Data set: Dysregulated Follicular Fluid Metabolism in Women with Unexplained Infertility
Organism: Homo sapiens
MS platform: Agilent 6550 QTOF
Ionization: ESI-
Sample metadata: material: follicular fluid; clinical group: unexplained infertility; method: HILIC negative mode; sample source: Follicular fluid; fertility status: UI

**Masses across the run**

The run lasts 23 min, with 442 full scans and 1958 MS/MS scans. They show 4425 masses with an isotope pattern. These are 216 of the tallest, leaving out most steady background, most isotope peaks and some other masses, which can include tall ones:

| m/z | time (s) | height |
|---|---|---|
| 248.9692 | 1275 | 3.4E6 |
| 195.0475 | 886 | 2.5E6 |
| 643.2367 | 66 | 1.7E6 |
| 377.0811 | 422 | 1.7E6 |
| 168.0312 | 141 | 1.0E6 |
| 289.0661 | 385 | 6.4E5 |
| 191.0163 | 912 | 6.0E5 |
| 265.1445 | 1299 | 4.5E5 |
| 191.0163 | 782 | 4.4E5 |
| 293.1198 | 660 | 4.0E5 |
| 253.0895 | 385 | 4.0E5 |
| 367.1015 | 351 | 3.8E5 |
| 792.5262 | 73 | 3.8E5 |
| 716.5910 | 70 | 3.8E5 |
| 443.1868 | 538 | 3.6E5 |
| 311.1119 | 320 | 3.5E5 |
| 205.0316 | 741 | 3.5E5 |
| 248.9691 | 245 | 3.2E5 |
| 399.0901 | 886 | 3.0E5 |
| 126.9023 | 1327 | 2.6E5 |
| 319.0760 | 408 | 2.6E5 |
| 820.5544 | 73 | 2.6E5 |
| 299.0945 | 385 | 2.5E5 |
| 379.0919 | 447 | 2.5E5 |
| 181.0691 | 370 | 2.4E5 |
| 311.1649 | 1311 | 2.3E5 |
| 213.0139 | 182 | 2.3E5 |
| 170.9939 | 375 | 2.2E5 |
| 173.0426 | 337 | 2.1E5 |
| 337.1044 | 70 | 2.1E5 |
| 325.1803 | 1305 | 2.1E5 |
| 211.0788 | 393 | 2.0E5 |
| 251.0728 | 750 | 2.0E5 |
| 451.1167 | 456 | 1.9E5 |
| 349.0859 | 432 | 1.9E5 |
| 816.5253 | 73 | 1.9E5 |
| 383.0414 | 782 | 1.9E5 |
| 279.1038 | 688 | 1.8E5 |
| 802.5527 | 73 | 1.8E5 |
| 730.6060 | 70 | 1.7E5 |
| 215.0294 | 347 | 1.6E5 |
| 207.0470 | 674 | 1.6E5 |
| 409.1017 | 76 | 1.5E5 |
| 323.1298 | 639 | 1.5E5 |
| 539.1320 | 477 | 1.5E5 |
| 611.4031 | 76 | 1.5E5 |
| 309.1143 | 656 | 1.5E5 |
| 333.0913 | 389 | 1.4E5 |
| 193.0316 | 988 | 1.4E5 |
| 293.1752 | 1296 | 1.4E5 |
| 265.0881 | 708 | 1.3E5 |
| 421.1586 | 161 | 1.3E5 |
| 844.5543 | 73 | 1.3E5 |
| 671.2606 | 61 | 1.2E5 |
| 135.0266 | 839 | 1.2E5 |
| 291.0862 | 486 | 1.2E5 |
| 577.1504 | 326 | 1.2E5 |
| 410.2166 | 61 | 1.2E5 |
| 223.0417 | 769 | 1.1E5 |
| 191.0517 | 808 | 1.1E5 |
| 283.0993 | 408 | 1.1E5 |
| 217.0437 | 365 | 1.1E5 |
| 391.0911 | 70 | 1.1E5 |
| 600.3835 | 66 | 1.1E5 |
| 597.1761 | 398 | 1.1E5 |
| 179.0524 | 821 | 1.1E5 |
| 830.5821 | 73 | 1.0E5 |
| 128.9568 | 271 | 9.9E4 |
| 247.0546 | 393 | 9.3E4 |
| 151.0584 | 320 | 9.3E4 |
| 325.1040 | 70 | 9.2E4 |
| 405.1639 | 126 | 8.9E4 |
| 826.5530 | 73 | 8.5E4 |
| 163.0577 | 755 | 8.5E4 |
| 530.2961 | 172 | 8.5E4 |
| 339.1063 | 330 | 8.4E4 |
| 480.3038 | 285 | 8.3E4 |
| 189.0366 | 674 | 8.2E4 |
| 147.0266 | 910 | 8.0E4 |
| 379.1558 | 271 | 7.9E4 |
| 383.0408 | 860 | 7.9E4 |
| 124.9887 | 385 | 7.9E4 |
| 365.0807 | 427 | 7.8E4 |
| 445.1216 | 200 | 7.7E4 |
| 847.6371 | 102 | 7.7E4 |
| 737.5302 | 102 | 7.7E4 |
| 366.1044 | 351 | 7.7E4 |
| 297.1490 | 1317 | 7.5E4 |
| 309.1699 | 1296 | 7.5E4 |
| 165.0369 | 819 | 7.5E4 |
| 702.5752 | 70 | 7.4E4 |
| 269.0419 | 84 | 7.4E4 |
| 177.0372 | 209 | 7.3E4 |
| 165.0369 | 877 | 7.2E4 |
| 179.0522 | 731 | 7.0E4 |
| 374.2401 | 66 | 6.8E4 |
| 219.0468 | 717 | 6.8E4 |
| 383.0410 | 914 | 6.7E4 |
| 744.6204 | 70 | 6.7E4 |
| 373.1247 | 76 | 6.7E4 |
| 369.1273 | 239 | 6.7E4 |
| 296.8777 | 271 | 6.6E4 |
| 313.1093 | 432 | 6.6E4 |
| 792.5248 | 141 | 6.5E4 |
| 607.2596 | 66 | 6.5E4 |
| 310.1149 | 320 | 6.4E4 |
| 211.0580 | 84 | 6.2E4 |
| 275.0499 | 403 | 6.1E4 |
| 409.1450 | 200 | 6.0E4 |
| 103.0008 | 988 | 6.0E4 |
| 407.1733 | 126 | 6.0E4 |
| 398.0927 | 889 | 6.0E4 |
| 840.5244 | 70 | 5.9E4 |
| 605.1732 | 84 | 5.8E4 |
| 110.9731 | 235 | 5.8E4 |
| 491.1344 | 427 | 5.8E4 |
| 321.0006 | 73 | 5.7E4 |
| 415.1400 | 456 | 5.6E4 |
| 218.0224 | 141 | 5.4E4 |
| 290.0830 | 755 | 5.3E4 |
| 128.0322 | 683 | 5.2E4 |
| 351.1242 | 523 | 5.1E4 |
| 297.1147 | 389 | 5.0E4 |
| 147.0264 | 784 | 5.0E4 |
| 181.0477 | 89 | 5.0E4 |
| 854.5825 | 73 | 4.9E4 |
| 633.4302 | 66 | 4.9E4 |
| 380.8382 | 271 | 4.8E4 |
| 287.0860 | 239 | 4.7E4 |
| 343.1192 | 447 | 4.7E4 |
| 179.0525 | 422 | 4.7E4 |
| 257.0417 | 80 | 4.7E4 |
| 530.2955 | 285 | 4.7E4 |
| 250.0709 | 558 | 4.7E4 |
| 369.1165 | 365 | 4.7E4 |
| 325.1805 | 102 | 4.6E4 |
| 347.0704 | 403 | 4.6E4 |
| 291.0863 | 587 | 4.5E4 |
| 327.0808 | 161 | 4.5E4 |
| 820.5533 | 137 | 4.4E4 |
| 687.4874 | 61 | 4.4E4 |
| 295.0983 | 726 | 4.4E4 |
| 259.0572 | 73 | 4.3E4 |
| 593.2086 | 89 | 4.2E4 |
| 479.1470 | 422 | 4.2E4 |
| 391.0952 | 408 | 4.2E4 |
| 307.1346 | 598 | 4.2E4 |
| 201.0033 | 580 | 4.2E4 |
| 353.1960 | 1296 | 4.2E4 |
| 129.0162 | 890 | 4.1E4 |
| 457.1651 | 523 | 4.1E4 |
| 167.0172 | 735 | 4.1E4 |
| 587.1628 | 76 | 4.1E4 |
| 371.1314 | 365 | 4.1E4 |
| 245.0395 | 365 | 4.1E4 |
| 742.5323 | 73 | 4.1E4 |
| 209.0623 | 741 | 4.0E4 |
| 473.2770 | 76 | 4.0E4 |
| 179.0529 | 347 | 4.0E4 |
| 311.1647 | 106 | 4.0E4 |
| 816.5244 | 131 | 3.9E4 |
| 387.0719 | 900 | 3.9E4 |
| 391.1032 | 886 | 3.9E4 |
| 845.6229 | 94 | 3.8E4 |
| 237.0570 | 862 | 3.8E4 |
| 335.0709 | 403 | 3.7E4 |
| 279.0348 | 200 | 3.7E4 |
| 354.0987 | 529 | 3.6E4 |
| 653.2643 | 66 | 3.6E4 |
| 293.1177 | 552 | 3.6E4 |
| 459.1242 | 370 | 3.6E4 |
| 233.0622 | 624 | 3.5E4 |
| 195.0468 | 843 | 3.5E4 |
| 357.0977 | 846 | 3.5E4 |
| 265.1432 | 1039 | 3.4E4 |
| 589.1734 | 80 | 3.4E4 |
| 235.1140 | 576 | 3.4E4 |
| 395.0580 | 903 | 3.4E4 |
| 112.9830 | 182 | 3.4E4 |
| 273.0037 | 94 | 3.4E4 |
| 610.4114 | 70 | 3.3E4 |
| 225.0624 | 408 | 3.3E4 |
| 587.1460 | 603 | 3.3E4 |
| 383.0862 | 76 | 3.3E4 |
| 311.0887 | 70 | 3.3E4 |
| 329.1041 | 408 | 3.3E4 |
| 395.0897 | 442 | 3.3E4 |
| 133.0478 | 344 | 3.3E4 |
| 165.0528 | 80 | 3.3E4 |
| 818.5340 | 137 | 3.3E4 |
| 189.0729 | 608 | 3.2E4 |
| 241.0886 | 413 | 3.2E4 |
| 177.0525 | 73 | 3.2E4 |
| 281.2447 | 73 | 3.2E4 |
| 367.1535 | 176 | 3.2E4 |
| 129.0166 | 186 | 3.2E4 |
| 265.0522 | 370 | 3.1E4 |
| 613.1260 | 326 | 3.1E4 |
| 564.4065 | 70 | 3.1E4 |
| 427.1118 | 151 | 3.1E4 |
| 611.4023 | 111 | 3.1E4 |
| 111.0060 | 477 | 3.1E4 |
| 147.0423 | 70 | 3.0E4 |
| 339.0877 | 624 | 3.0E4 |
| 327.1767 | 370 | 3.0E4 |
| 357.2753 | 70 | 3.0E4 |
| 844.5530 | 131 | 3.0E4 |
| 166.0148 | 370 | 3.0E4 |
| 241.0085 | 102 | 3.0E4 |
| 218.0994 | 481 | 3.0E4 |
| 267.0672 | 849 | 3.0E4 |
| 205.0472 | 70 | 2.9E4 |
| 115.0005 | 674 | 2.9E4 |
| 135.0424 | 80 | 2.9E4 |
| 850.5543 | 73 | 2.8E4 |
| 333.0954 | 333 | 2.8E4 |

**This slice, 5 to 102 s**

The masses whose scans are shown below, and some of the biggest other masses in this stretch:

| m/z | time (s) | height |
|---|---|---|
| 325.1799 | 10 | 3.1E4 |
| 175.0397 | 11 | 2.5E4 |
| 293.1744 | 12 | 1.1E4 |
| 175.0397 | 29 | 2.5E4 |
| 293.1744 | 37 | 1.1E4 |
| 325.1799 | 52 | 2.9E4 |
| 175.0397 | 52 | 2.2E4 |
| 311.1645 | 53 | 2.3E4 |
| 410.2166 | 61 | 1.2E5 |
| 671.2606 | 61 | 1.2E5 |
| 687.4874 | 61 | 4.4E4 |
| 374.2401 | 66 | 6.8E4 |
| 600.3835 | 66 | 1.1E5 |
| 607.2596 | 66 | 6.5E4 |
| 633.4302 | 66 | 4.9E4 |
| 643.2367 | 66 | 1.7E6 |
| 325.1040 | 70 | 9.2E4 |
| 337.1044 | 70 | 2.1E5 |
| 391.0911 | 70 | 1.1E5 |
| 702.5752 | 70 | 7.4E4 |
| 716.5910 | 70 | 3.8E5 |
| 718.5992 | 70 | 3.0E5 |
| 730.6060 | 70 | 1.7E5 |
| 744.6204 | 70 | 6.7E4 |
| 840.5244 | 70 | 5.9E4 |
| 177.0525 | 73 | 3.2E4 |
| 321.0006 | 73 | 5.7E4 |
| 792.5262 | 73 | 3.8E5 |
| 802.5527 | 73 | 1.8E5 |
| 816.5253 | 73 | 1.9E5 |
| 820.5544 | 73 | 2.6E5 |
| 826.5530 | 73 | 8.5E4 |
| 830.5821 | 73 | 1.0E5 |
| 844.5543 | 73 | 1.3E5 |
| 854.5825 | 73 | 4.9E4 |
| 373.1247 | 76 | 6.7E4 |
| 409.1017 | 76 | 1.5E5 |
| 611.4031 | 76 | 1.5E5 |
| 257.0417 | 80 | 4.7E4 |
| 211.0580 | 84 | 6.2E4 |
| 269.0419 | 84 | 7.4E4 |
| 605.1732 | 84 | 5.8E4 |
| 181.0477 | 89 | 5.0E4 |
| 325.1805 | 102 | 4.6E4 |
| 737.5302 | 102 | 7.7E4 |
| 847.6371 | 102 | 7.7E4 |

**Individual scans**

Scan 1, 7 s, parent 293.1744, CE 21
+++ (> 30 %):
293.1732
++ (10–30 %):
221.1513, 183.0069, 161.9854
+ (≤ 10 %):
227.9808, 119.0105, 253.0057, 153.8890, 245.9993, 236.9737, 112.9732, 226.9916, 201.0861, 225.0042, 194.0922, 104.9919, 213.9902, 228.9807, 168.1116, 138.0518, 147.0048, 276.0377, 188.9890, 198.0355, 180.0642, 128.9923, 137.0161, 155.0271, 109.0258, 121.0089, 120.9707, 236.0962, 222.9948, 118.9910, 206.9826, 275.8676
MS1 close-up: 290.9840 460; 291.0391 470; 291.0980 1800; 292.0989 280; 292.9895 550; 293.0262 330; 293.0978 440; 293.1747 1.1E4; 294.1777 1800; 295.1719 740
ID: Ion formula probably C17H25O4-.

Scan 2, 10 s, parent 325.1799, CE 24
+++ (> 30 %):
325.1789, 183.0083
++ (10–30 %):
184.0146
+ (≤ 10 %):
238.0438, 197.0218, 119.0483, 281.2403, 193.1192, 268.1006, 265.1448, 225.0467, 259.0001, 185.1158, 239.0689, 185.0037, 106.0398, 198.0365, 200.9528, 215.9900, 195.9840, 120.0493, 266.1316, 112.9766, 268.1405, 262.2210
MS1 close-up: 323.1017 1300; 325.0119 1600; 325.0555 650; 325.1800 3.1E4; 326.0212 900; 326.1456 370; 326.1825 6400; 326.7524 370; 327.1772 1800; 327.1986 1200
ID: Probably not a sample metabolite as such: iron adduct ion, FeC12H33N2O4-.

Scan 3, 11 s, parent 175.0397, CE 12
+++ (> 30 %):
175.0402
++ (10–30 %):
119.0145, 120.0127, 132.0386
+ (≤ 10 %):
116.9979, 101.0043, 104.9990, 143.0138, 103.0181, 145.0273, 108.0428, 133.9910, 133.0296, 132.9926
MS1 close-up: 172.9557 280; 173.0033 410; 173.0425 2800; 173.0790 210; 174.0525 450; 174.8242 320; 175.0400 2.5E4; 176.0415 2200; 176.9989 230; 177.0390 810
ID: Probably not a sample metabolite as such: calcium adduct ion, CaC5H10N3Na-.

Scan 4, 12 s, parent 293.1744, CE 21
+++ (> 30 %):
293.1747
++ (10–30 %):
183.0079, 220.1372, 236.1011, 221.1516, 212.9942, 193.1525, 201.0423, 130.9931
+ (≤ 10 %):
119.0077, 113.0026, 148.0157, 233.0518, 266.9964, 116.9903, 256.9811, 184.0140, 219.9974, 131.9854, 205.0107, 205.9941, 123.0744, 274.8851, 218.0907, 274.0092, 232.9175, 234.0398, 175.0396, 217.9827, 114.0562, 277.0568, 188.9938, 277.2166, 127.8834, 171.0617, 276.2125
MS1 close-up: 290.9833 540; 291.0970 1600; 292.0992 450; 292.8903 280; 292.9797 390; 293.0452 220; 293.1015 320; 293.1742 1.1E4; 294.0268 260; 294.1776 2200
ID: Ion formula probably C17H25O4-.

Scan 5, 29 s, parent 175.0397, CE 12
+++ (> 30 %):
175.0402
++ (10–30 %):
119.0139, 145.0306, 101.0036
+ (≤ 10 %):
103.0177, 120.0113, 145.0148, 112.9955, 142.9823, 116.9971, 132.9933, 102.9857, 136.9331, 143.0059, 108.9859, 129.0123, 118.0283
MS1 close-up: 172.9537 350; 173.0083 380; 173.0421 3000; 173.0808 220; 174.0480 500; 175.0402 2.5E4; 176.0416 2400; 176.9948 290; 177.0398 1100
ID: Probably not a sample metabolite as such: calcium adduct ion, CaC5H10N3Na-.

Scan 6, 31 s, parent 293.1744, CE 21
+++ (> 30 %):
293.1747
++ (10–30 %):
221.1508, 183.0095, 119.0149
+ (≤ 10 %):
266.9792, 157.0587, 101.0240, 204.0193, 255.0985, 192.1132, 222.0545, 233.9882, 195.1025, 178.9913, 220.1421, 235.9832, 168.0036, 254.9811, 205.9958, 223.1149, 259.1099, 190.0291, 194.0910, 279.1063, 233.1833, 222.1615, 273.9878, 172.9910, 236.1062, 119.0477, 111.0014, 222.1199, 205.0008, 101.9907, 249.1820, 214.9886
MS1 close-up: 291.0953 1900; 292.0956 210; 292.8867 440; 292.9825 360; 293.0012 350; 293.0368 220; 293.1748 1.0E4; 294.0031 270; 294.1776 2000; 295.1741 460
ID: Ion C17H25O4-, likely [M-H]- of C17H26O4; structure open.

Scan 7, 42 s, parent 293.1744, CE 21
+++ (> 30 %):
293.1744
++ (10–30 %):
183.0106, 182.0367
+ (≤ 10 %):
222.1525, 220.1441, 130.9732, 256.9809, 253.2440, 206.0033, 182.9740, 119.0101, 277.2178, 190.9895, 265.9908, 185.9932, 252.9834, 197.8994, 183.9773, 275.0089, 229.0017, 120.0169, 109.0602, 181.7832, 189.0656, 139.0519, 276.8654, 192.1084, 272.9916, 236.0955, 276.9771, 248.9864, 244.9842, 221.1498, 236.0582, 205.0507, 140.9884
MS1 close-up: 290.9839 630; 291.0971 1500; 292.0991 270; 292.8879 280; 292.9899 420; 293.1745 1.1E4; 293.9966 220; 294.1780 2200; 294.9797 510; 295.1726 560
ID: Ion formula probably C17H25O4-. A better scan would help confirm this.

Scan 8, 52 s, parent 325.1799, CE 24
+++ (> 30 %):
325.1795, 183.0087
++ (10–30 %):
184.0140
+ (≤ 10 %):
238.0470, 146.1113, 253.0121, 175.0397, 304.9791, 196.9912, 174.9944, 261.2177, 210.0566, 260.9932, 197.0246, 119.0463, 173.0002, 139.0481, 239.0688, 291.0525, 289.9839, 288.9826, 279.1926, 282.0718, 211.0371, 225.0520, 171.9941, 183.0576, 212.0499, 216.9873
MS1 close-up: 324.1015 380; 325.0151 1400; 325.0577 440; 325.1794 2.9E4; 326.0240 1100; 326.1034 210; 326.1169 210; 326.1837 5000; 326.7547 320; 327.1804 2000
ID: Composition C18H29O3S-; not identified further. A better scan would help confirm this.

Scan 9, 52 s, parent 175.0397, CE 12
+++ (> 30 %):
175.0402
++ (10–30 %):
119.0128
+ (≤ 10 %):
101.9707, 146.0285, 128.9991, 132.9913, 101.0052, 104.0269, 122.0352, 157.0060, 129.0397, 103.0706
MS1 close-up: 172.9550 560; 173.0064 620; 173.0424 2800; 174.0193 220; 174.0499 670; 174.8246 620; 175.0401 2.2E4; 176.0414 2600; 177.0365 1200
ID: Mass differences fit C2H6O to 128.9991. Candidate ion formulas, none certain: C10H7O3-, score 0.32. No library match.

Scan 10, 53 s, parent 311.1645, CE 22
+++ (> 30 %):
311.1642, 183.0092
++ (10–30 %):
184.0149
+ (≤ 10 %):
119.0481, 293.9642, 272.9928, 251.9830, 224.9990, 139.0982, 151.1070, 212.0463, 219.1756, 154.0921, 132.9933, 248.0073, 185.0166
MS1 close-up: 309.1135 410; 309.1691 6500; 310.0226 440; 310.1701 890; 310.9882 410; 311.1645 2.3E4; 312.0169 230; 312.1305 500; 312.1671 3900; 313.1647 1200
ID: Composition C17H27O3S-; not identified further. A better scan would help confirm this. Much of the strong signal is not assigned to this ion.

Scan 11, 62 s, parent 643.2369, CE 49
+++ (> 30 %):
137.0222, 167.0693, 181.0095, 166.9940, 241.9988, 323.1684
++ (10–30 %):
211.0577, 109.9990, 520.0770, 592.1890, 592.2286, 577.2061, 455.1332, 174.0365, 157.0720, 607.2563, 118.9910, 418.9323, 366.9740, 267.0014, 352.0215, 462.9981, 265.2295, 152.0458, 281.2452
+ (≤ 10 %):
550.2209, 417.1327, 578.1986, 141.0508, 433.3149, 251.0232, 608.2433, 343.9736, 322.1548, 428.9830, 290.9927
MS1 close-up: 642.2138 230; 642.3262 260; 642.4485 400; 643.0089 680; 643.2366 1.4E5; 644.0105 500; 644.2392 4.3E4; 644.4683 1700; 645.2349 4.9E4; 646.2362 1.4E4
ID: Ion formula probably C33H40ClN2O9-. This ion alone may not settle the call.

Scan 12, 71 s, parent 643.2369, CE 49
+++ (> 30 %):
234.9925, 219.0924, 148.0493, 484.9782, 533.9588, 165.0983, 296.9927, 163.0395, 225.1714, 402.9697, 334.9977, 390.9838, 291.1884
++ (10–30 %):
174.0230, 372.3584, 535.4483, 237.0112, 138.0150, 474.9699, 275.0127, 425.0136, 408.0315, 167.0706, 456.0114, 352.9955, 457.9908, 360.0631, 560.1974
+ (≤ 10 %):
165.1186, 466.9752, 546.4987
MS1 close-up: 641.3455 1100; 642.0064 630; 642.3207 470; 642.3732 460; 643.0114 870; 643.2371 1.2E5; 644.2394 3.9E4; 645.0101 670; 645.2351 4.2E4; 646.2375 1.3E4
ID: [M+Cl]- of C33H40N2O9; best candidate, uncertain: Reserpine, COC(=O)C1C2CC3c4[nH]c5cc(OC)ccc5c4CCN3CC2CC(OC(=O)c2cc(OC)c(OC)c(OC)c2)C1OC. This ion alone may not settle the call.
Annotated peaks:
- 408.0315 C17H13ClN2O8-•
- 390.9838 C17H8ClO9-
- 360.0631 C18H15ClNO5-
- 237.0112 C3H10ClN2O8-
- 219.0924 C14H16Cl-
- 174.0230 C11H7Cl-•
- 167.0706 C9H11O3-
- 163.0395 C9H7O3-

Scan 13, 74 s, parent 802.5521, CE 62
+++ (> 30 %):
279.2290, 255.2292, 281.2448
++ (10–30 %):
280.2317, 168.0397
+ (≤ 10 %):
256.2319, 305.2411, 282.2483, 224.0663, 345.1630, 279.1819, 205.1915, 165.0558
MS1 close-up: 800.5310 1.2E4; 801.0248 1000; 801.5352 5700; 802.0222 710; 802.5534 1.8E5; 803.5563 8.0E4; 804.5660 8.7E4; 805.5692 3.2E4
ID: Lipid PC 34:2 (C42H80NO8P, [M+HCOO]-); chains and positions are not fixed.
Annotated peaks:
- 281.2448 C18H33O2-
- 279.2290 C18H31O2-
- 224.0663 C7H15NO5P-

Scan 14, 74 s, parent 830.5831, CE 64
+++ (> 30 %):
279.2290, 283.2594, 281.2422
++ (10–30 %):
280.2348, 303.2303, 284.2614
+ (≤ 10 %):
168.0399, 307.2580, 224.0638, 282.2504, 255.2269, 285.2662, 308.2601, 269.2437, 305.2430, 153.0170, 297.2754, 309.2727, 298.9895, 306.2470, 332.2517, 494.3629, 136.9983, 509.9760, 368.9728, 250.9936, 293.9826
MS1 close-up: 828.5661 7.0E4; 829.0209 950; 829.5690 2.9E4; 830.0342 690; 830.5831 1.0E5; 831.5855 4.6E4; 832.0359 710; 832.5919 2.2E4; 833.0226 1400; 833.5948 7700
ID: Ion formula probably C45H85NO10P-. A better scan would help confirm this.

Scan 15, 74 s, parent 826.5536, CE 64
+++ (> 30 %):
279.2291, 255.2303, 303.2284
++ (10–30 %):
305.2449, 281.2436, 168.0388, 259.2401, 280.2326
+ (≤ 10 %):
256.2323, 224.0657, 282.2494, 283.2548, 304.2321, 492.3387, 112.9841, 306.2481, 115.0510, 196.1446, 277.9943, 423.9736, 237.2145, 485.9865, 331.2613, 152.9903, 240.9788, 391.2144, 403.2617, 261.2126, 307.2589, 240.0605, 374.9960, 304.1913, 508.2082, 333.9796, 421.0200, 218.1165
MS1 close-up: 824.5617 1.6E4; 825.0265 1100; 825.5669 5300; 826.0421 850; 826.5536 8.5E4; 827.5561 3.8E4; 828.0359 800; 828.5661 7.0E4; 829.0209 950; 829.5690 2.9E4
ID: Ion C45H81NO10P-, likely [M+HCOO]- of C44H80NO8P; structure open. Likely class: Glycerophospholipids.
Annotated peaks:
- 305.2449 C20H33O2-
- 279.2291 C18H31O2-
- 259.2401 C19H31-
- 255.2303 C16H31O2-

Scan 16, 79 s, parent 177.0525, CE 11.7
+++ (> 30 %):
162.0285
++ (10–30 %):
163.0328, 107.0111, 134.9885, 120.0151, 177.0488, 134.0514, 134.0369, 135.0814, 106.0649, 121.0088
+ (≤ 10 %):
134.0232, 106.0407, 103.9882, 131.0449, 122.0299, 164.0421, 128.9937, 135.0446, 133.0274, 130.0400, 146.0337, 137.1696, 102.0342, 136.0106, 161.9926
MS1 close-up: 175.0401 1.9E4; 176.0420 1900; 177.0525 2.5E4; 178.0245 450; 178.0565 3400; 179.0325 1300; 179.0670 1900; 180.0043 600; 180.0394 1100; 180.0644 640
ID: No confident formula. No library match.

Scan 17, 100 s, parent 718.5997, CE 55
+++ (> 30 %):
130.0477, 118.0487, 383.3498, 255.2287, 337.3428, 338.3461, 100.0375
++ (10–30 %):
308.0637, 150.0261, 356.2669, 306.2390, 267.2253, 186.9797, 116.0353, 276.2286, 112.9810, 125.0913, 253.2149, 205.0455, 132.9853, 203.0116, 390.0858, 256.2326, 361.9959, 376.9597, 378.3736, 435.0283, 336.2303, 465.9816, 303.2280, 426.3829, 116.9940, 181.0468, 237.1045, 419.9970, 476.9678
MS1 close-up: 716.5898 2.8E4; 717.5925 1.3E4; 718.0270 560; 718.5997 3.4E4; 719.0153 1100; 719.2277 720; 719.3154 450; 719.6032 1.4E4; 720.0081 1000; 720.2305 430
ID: Low-mass fragments fit 116.0353 C4H6NO3-. No confident formula. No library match.

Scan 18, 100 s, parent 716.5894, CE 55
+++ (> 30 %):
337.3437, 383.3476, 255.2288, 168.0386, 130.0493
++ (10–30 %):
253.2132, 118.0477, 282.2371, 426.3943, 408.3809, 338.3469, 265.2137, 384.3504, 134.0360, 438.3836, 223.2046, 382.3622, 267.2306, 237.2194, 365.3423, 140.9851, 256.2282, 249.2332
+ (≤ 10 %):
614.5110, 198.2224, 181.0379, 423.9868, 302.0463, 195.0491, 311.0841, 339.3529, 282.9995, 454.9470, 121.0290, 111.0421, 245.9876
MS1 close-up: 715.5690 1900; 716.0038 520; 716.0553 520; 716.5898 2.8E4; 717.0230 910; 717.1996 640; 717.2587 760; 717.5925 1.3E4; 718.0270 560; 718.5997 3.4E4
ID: Low-mass fragments fit 130.0493 C5H8NO3-. No confident formula. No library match.

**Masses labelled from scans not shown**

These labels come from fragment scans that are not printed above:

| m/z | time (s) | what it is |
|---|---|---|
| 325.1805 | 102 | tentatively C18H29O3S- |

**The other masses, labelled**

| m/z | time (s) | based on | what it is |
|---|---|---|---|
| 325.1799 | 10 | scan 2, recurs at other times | probably an iron adduct ion (perhaps background, or a peak's tail) |
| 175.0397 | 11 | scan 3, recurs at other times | probably a calcium adduct ion (perhaps background, or a peak's tail) |
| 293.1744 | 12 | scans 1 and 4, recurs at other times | tentatively C17H25O4- (perhaps background, or a peak's tail) |
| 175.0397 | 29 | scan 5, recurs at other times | probably a calcium adduct ion (perhaps background, or a peak's tail) |
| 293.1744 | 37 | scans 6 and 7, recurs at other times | probably C17H26O4 [M-H]- (perhaps background, or a peak's tail) |
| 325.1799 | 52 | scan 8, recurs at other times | probably C18H29O3S- (perhaps background, or a peak's tail) |
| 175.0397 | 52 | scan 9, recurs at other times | unknown (perhaps background, or a peak's tail) |
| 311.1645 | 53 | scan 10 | probably C17H27O3S- (the spectrum may be mixed) |
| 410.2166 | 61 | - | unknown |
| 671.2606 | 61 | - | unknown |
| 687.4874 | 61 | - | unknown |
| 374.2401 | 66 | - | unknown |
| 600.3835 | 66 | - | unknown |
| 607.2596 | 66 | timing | probably [M-H]- of the molecule that gives 643.2367 (tentatively Reserpine), often an added standard |
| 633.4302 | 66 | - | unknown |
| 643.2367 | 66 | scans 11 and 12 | tentatively Reserpine, C33H40N2O9 [M+Cl]-, often an added standard |
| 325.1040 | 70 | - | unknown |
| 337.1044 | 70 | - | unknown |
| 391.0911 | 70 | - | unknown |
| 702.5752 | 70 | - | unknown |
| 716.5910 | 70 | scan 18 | unknown |
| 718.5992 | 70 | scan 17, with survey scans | probably an isotope peak of 716.5910 |
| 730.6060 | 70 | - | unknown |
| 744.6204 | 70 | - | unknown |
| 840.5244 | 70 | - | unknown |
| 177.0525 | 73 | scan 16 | unknown |
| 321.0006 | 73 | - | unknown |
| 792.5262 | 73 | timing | probably [M+Cl]- of the molecule that gives 802.5527 (PC 34:2) |
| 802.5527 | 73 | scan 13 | PC 34:2, C42H80NO8P [M+HCOO]- |
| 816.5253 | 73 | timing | probably [M+Cl]- of the molecule that gives 826.5530 (C44H80NO8P) |
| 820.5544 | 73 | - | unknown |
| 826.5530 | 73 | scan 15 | probably C44H80NO8P [M+HCOO]- |
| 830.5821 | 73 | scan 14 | tentatively C45H85NO10P- |
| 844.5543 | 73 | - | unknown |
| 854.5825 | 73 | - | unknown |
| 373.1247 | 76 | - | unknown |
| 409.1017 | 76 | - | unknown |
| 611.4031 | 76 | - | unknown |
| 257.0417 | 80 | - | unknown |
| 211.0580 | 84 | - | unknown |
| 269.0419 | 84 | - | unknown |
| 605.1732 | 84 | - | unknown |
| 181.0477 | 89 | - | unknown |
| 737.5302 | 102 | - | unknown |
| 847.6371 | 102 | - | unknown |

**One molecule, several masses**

- At 66 s, 2 masses probably come from one molecule, tentatively Reserpine (C33H40N2O9), often an added standard: 643.2367 [M+Cl]- and 607.2596 [M-H]-.
- At 73 s, 2 masses probably come from one molecule, PC 34:2 (C42H80NO8P): 802.5527 [M+HCOO]- and 792.5262 [M+Cl]-.
- At 73 s, 2 masses probably come from one molecule, C44H80NO8P: 826.5530 [M+HCOO]- and 816.5253 [M+Cl]-.